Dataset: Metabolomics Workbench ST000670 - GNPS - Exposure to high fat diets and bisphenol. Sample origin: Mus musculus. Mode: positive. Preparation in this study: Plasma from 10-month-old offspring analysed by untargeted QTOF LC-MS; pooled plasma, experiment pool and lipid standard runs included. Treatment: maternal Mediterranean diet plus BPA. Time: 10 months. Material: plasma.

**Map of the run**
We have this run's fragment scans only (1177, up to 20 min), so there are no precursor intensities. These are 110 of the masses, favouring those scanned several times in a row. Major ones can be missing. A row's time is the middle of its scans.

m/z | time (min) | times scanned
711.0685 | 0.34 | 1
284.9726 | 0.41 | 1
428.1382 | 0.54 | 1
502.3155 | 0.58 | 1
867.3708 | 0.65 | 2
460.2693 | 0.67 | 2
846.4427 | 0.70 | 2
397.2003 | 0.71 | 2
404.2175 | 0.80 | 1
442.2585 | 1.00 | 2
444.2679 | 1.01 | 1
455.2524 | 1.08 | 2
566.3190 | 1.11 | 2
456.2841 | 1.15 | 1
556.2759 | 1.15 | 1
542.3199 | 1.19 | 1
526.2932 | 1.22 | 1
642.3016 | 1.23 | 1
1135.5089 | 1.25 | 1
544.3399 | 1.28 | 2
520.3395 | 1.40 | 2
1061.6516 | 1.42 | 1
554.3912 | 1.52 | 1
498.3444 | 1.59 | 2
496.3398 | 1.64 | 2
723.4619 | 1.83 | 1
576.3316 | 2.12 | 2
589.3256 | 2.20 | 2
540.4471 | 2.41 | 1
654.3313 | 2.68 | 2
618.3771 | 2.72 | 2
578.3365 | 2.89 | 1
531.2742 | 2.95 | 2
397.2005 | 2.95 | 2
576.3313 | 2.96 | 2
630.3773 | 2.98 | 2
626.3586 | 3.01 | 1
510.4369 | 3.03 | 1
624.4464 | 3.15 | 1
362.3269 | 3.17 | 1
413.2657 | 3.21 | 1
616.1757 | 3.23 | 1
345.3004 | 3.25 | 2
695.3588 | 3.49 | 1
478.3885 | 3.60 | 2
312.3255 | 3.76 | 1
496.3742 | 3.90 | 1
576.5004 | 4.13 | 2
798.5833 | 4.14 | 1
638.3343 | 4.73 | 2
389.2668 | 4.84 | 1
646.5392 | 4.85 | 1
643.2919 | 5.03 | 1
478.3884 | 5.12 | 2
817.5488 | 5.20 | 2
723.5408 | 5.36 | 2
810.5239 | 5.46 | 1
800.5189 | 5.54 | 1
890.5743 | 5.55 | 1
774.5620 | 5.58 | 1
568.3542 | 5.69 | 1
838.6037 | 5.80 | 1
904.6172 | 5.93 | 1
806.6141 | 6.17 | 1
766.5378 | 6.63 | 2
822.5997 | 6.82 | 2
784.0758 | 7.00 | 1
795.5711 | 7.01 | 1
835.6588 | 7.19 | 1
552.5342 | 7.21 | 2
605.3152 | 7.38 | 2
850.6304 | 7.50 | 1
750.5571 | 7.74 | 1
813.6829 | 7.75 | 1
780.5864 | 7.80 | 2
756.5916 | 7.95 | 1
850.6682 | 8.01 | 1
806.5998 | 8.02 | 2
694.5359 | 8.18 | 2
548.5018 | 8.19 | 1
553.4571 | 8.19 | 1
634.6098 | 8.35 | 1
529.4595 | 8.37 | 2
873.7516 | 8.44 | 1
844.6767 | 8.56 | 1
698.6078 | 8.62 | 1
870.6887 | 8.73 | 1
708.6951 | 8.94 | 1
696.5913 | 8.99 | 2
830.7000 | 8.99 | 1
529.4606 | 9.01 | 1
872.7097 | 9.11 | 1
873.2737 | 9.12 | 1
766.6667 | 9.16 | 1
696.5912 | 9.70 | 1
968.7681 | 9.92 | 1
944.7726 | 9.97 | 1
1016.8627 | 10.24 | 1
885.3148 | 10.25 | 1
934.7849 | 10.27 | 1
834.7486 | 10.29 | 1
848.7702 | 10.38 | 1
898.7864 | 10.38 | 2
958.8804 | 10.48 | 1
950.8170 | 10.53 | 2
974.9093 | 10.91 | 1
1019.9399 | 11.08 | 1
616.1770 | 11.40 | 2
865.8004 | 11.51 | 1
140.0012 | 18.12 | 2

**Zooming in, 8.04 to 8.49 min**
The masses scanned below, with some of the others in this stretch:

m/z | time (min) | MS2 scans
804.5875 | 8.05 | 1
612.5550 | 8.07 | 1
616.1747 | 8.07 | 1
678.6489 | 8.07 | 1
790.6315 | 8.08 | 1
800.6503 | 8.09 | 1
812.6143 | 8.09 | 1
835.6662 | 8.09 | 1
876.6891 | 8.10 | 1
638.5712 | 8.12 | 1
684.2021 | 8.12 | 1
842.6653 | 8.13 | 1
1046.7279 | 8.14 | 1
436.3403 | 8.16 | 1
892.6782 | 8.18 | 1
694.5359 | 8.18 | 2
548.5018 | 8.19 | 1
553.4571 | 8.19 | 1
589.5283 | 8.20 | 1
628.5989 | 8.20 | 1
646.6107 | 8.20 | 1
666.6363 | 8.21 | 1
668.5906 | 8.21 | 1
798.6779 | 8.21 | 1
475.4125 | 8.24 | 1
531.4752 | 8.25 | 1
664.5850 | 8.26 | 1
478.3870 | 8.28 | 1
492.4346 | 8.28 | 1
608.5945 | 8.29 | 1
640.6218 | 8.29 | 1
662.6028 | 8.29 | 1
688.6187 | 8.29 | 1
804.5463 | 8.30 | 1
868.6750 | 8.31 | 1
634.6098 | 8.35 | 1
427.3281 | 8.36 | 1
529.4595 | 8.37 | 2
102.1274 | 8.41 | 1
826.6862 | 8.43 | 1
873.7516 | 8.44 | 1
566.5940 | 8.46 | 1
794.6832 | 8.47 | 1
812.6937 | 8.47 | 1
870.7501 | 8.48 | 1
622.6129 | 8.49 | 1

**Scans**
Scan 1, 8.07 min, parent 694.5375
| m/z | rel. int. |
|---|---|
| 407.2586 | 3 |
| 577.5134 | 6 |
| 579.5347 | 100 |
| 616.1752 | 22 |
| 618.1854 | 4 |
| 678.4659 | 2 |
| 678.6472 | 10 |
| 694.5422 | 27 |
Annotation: Ion formula C37H77NO8P+; adduct and structure open.

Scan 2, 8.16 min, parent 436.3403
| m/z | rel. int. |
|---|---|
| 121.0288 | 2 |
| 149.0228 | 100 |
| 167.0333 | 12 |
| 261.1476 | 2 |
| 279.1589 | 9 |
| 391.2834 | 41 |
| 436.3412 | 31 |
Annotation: C26H46NO4+; most likely C26H42O4 as [M+NH4]+. No structure assigned. Estimated probability 0.86. Class: Benzene and substituted derivatives. This scan alone may not settle the call.
Assigned peaks:
  149.0228 C8H5O3+
  167.0333 C8H7O4+
  279.1589 C16H23O4+ loss of C10H23N
  391.2834 C24H39O4+ loss of C2H7N
  436.3412 precursor

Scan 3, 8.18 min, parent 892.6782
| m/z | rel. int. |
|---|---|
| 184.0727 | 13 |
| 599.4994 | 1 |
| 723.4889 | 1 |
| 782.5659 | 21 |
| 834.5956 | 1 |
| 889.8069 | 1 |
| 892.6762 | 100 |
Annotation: PC 44:5, C52H94NO8P, [M+H]+; phosphatidylcholine by its class-specific fragments. Only the total of carbons and double bonds is known.
Assigned peaks:
  184.0727 C5H15NO4P+
  782.5659 C44H81NO8P+ loss of C8H14
  892.6762 precursor

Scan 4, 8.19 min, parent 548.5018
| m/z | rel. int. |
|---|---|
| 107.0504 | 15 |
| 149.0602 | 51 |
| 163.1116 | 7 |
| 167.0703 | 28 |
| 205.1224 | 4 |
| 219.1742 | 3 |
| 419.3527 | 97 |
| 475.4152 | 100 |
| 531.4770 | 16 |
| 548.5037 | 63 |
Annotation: Ion formula C35H66NO3+; adduct and structure open. Estimated probability 1.00.
Assigned peaks:
  149.0602 C9H9O2+
  163.1116 C11H15O+
  167.0703 C9H11O3+
  205.1224 C13H17O2+
  419.3527 C27H47O3+ loss of C8H19N
  475.4152 C31H55O3+ loss of C4H11N
  531.4770 C35H63O3+ loss of NH3
  548.5037 precursor

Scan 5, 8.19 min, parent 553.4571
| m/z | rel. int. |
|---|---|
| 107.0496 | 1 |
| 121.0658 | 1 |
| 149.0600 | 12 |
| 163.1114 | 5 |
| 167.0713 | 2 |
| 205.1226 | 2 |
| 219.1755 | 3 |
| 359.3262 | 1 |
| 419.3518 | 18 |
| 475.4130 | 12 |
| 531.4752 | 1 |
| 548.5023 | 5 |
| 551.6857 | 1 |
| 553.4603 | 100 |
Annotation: Likely Irganox 1076, CCCCCCCCCCCCCCCCCCOC(=O)CCc1cc(C(C)(C)C)c(O)c(C(C)(C)C)c1 or a close isomer (C35H62O3, [M+Na]+). This ion alone may not settle the call. Estimated probability 0.72.
Assigned peaks:
  149.0600 C9H9O2+
  163.1114 C11H15O+
  167.0713 C9H11O3+
  205.1226 C13H17O2+
  219.1755 C15H23O+
  475.4130 C29H56NaO3+ loss of C6H6
  553.4603 precursor

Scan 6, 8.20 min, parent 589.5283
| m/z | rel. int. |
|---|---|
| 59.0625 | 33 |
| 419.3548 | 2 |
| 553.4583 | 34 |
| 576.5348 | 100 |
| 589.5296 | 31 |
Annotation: Ion formula C37H69N2O3+; adduct and structure open. This ion alone may not settle the call. Some main peaks are unassigned, so the spectrum may be mixed.

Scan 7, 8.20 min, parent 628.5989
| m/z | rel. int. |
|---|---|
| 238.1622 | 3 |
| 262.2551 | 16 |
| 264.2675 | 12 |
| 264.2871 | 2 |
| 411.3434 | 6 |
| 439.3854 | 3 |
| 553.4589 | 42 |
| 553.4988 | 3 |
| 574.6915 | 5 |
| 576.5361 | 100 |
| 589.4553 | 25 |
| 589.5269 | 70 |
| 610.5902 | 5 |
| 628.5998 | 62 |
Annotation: Ion formula probably C42H78NO2+. This ion alone may not settle the call. Some main peaks are unassigned, so the spectrum may be mixed.

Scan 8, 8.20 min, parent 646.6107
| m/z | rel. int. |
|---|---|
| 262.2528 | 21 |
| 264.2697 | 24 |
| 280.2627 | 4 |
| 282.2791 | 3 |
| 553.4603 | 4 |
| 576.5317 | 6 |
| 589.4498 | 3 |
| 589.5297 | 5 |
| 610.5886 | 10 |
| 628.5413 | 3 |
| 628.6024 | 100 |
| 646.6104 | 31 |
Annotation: Ion formula C42H80NO3+; adduct and structure open. Estimated probability 0.99.
Assigned peaks:
  262.2528 C18H32N+
  264.2697 C18H34N+
  576.5317 C37H70NO3+ loss of C5H10
  610.5886 C42H76NO+ loss of 2 H2O
  628.6024 C42H78NO2+ loss of H2O
  646.6104 precursor

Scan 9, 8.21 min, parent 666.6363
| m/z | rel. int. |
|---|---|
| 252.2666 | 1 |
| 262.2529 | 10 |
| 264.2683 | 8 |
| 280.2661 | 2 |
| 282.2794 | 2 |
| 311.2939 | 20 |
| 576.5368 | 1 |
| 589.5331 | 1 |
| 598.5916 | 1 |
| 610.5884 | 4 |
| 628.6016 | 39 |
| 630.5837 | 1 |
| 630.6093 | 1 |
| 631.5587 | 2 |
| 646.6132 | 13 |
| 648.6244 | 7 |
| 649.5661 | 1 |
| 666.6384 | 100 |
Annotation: Ion formula probably C42H84NO4+. This scan alone may not settle the call.

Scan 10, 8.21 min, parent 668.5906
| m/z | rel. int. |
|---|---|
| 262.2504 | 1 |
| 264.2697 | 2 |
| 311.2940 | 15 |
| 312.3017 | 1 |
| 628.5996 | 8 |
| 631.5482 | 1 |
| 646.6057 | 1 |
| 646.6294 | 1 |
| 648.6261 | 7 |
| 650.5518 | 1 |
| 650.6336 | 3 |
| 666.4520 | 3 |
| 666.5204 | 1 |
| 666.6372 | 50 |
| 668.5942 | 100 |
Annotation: Ion formula probably C42H79NNaO3+. This scan alone may not settle the call.

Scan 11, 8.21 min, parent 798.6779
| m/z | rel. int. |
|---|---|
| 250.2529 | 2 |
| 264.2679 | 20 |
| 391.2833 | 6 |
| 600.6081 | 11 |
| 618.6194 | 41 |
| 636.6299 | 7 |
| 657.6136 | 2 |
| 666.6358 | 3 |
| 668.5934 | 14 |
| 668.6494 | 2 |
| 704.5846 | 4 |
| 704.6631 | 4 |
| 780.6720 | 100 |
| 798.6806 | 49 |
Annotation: C47H92NO8+; most likely C47H91NO8 as [M+H]+. No structure assigned. Estimated probability 0.99. Class: Sphingolipids.
Assigned peaks:
  264.2679 C18H34N+
  391.2833 C24H39O4+
  600.6081 C41H78NO+ loss of C6H14O7
  618.6194 C41H80NO2+ loss of C6H12O6
  636.6299 C41H82NO3+ loss of C6H10O5
  780.6720 C47H90NO7+ loss of H2O
  798.6806 precursor

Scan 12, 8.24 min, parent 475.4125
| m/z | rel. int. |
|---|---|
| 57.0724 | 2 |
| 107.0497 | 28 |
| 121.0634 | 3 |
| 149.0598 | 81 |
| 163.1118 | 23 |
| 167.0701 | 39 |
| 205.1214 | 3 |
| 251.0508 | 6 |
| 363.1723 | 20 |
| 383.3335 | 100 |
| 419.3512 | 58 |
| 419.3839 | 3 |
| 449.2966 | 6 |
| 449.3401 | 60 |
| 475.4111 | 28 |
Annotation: Ion formula C31H55O3+; adduct and structure open. This scan alone may not settle the call. Estimated probability 0.96.
Assigned peaks:
  107.0497 C7H7O+
  149.0598 C9H9O2+
  163.1118 C11H15O+
  167.0701 C9H11O3+
  419.3512 C27H47O3+ loss of C4H8
  475.4111 precursor

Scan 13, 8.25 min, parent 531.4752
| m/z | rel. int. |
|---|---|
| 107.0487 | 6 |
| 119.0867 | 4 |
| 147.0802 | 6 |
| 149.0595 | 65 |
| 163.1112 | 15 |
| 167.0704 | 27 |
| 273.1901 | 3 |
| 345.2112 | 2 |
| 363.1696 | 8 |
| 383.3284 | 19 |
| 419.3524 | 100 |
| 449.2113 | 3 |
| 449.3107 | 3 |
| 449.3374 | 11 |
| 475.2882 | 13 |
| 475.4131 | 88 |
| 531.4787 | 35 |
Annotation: Comes out with scan 5, and together they fit one molecule, C35H62O3, as [M+Na]+ there and [M+H]+ here. Likely Irganox 1076, CCCCCCCCCCCCCCCCCCOC(=O)CCc1cc(C(C)(C)C)c(O)c(C(C)(C)C)c1 or a close isomer (C35H62O3, [M+H]+). Estimated probability 0.75. Class: Fatty Acyls.
Assigned peaks:
  107.0487 C7H7O+
  147.0802 C10H11O+
  149.0595 C9H9O2+
  163.1112 C11H15O+
  167.0704 C9H11O3+
  419.3524 C27H47O3+ loss of C8H16
  475.4131 C31H55O3+ loss of C4H8
  531.4787 precursor

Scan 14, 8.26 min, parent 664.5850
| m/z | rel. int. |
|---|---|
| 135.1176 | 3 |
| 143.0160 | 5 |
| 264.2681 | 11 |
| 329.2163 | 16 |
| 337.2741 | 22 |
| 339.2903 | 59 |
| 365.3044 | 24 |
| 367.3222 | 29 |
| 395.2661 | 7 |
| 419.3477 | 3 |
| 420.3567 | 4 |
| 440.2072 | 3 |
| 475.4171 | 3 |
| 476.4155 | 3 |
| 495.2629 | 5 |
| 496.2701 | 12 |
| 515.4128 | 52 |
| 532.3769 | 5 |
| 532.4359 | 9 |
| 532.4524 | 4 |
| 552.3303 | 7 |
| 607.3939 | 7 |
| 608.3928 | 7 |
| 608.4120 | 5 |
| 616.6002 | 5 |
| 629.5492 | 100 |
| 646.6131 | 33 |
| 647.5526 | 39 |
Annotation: Ion formula C41H78NO5+; adduct and structure open. Estimated probability 1.00.
Assigned peaks:
  264.2681 C18H34N+
  337.2741 C21H37O3+
  339.2903 C21H39O3+
  365.3044 C23H41O3+
  367.3222 C23H43O3+
  629.5492 C41H73O4+ loss of H2O + NH3

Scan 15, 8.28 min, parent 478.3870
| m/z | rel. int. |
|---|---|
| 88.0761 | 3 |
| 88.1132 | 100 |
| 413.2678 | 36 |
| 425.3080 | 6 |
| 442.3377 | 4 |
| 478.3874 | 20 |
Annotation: Ion formula probably C29H52NO4+. This scan alone may not settle the call. Estimated probability 0.67.
Assigned peaks:
  88.1132 C5H14N+
  478.3874 precursor

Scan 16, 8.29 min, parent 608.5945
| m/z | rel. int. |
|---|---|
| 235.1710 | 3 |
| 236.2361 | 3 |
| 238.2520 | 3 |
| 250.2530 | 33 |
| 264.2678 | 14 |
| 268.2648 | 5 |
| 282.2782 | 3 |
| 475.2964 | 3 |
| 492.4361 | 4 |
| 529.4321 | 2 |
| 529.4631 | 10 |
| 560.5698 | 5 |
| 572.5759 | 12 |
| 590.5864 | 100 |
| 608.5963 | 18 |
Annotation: C39H78NO3+; most likely C39H77NO3 as [M+H]+. No structure assigned. Estimated probability 0.98. Class: Sphingolipids.
Assigned peaks:
  250.2530 C17H32N+
  264.2678 C18H34N+
  268.2648 C17H34NO+
  572.5759 C39H74NO+ loss of 2 H2O
  590.5864 C39H76NO2+ loss of H2O
  608.5963 precursor

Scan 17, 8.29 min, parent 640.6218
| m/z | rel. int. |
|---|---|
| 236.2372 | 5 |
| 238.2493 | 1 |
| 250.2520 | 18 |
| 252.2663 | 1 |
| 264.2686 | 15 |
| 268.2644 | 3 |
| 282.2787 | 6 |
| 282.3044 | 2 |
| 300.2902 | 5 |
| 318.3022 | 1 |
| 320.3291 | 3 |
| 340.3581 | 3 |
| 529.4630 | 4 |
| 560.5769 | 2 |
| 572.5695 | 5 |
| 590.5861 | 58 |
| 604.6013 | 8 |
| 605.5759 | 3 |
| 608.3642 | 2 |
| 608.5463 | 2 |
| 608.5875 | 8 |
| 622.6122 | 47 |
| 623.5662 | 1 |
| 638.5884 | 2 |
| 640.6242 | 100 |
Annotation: The ion is best explained as C40H82NO4+.
Assigned peaks:
  236.2372 C16H30N+
  250.2520 C17H32N+
  264.2686 C18H34N+
  268.2644 C17H34NO+
  282.2787 C18H36NO+
  300.2902 C18H38NO2+
  340.3581 C22H46NO+
  590.5861 C39H76NO2+
  604.6013 C40H78NO2+ loss of 2 H2O
  622.6122 C40H80NO3+ loss of H2O
  640.6242 precursor

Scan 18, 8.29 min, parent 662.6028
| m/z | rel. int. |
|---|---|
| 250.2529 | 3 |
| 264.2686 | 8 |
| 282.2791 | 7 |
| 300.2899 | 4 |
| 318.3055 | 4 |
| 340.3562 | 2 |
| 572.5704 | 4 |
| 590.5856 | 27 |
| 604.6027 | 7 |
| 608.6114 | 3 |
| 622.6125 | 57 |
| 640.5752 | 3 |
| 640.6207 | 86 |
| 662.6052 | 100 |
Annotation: Likely inorganic or metal-containing ion. Estimated probability 0.80.

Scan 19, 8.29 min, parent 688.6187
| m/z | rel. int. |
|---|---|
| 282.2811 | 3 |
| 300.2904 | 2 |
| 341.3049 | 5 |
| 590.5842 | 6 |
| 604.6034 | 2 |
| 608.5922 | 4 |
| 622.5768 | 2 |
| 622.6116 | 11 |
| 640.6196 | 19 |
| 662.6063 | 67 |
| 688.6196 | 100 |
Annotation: Likely inorganic or metal-containing ion. Estimated probability 0.80.

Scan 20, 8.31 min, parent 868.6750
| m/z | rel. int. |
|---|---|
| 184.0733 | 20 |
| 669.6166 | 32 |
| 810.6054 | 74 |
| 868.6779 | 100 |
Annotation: A weak lead: PC 42:3, C50H94NO8P, [M+H]+. Estimated probability 0.62.
Assigned peaks:
  184.0733 C5H15NO4P+
  669.6166 C45H81O3+ loss of C5H14NO5P
  810.6054 C46H85NO8P+ loss of C4H10
  868.6779 precursor

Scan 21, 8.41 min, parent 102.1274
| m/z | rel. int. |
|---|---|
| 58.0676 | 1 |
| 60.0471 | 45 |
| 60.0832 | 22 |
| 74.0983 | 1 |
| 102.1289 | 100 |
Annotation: Ion formula probably C6H16N+.

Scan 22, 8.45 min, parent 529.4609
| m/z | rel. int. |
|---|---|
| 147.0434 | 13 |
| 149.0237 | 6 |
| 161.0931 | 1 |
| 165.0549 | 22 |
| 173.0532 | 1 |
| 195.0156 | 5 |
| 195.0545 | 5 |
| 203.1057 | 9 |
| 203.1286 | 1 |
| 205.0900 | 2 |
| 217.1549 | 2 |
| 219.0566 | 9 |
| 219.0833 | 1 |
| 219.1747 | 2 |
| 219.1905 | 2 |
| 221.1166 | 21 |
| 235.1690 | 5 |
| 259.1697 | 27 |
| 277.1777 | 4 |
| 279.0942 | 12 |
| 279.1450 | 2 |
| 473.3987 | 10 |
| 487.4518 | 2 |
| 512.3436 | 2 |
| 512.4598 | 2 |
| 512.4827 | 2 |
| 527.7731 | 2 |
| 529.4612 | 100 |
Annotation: Tentatively CCCCCCCCCCCCCCCCCCOC(=O)C=Cc1cc(C(C)(C)C)c(O)c(C(C)(C)C)c1 or a related isomer (C35H60O3, [M+H]+). Estimated probability 0.63.
Assigned peaks:
  147.0434 C9H7O2+
  149.0237 C8H5O3+
  165.0549 C9H9O3+
  203.1057 C13H15O2+
  219.1747 C15H23O+
  221.1166 C13H17O3+
  235.1690 C15H23O2+
  259.1697 C17H23O2+
  473.3987 C31H53O3+ loss of C4H8
  487.4518 C33H59O2+ loss of C2H2O
  529.4612 precursor

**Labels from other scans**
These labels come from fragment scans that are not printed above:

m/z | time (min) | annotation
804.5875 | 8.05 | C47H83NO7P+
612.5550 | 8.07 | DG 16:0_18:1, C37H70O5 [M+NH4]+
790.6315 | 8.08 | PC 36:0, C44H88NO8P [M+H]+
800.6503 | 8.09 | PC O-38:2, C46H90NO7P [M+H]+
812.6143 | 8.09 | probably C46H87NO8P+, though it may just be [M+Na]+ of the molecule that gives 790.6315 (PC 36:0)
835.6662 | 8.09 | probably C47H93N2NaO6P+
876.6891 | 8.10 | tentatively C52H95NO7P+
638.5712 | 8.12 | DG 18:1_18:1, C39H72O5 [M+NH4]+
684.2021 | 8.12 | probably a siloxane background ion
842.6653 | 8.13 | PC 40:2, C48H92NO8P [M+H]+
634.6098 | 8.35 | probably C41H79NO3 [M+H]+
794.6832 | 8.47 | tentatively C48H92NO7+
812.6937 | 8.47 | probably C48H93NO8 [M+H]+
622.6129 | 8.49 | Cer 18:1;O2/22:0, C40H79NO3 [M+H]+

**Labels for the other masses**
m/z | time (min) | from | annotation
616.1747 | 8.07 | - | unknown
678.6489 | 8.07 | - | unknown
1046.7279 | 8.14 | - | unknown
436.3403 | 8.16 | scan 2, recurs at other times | probably C26H42O4 [M+NH4]+ (perhaps background, or a peak's tail)
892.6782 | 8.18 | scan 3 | PC 44:5, C52H94NO8P [M+H]+
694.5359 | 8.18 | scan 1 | probably C37H77NO8P+
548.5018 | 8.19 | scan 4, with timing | probably [M+NH4]+ of the molecule that gives 531.4752 (likely Irganox 1076 or an isomer), usually a lab contaminant
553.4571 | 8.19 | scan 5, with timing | probably [M+Na]+ of the molecule that gives 531.4752 (likely Irganox 1076 or an isomer), usually a lab contaminant
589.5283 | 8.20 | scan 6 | probably C37H69N2O3+ (the spectrum may be mixed)
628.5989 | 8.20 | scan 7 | tentatively C42H78NO2+ (the spectrum may be mixed)
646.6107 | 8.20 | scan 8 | C42H80NO3+
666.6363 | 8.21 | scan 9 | tentatively C42H84NO4+
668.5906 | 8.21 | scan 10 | tentatively C42H79NNaO3+
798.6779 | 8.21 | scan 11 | probably C47H91NO8 [M+H]+
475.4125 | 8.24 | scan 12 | probably C31H55O3+
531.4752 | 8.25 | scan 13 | likely Irganox 1076 or an isomer, C35H62O3 [M+H]+, usually a lab contaminant
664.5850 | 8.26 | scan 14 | C41H78NO5+
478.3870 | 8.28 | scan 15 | tentatively C29H52NO4+
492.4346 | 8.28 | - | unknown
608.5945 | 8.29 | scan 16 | probably C39H77NO3 [M+H]+
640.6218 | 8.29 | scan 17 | C40H82NO4+
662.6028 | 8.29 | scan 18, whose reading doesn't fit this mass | unknown
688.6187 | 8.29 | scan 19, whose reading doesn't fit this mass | unknown
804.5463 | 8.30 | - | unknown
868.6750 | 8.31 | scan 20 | tentatively PC 42:3, C50H94NO8P [M+H]+
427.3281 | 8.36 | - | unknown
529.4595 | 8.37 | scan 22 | tentatively CCCCCCCCCCCCCCCCCCOC(=O)C=Cc1cc(C(C)(C)C)c(O)c(C(C)(C)C)c1 or an isomer, C35H60O3 [M+H]+, usually a lab contaminant
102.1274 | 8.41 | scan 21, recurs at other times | tentatively C6H16N+ (perhaps background, or a peak's tail)
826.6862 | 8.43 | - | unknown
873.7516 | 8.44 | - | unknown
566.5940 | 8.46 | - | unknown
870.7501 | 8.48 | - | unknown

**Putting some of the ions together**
- At 8.25 min, 3 masses probably come from one molecule, likely Irganox 1076 or an isomer (C35H62O3), usually a lab contaminant: 531.4752 [M+H]+, 553.4571 [M+Na]+ and 548.5018 [M+NH4]+.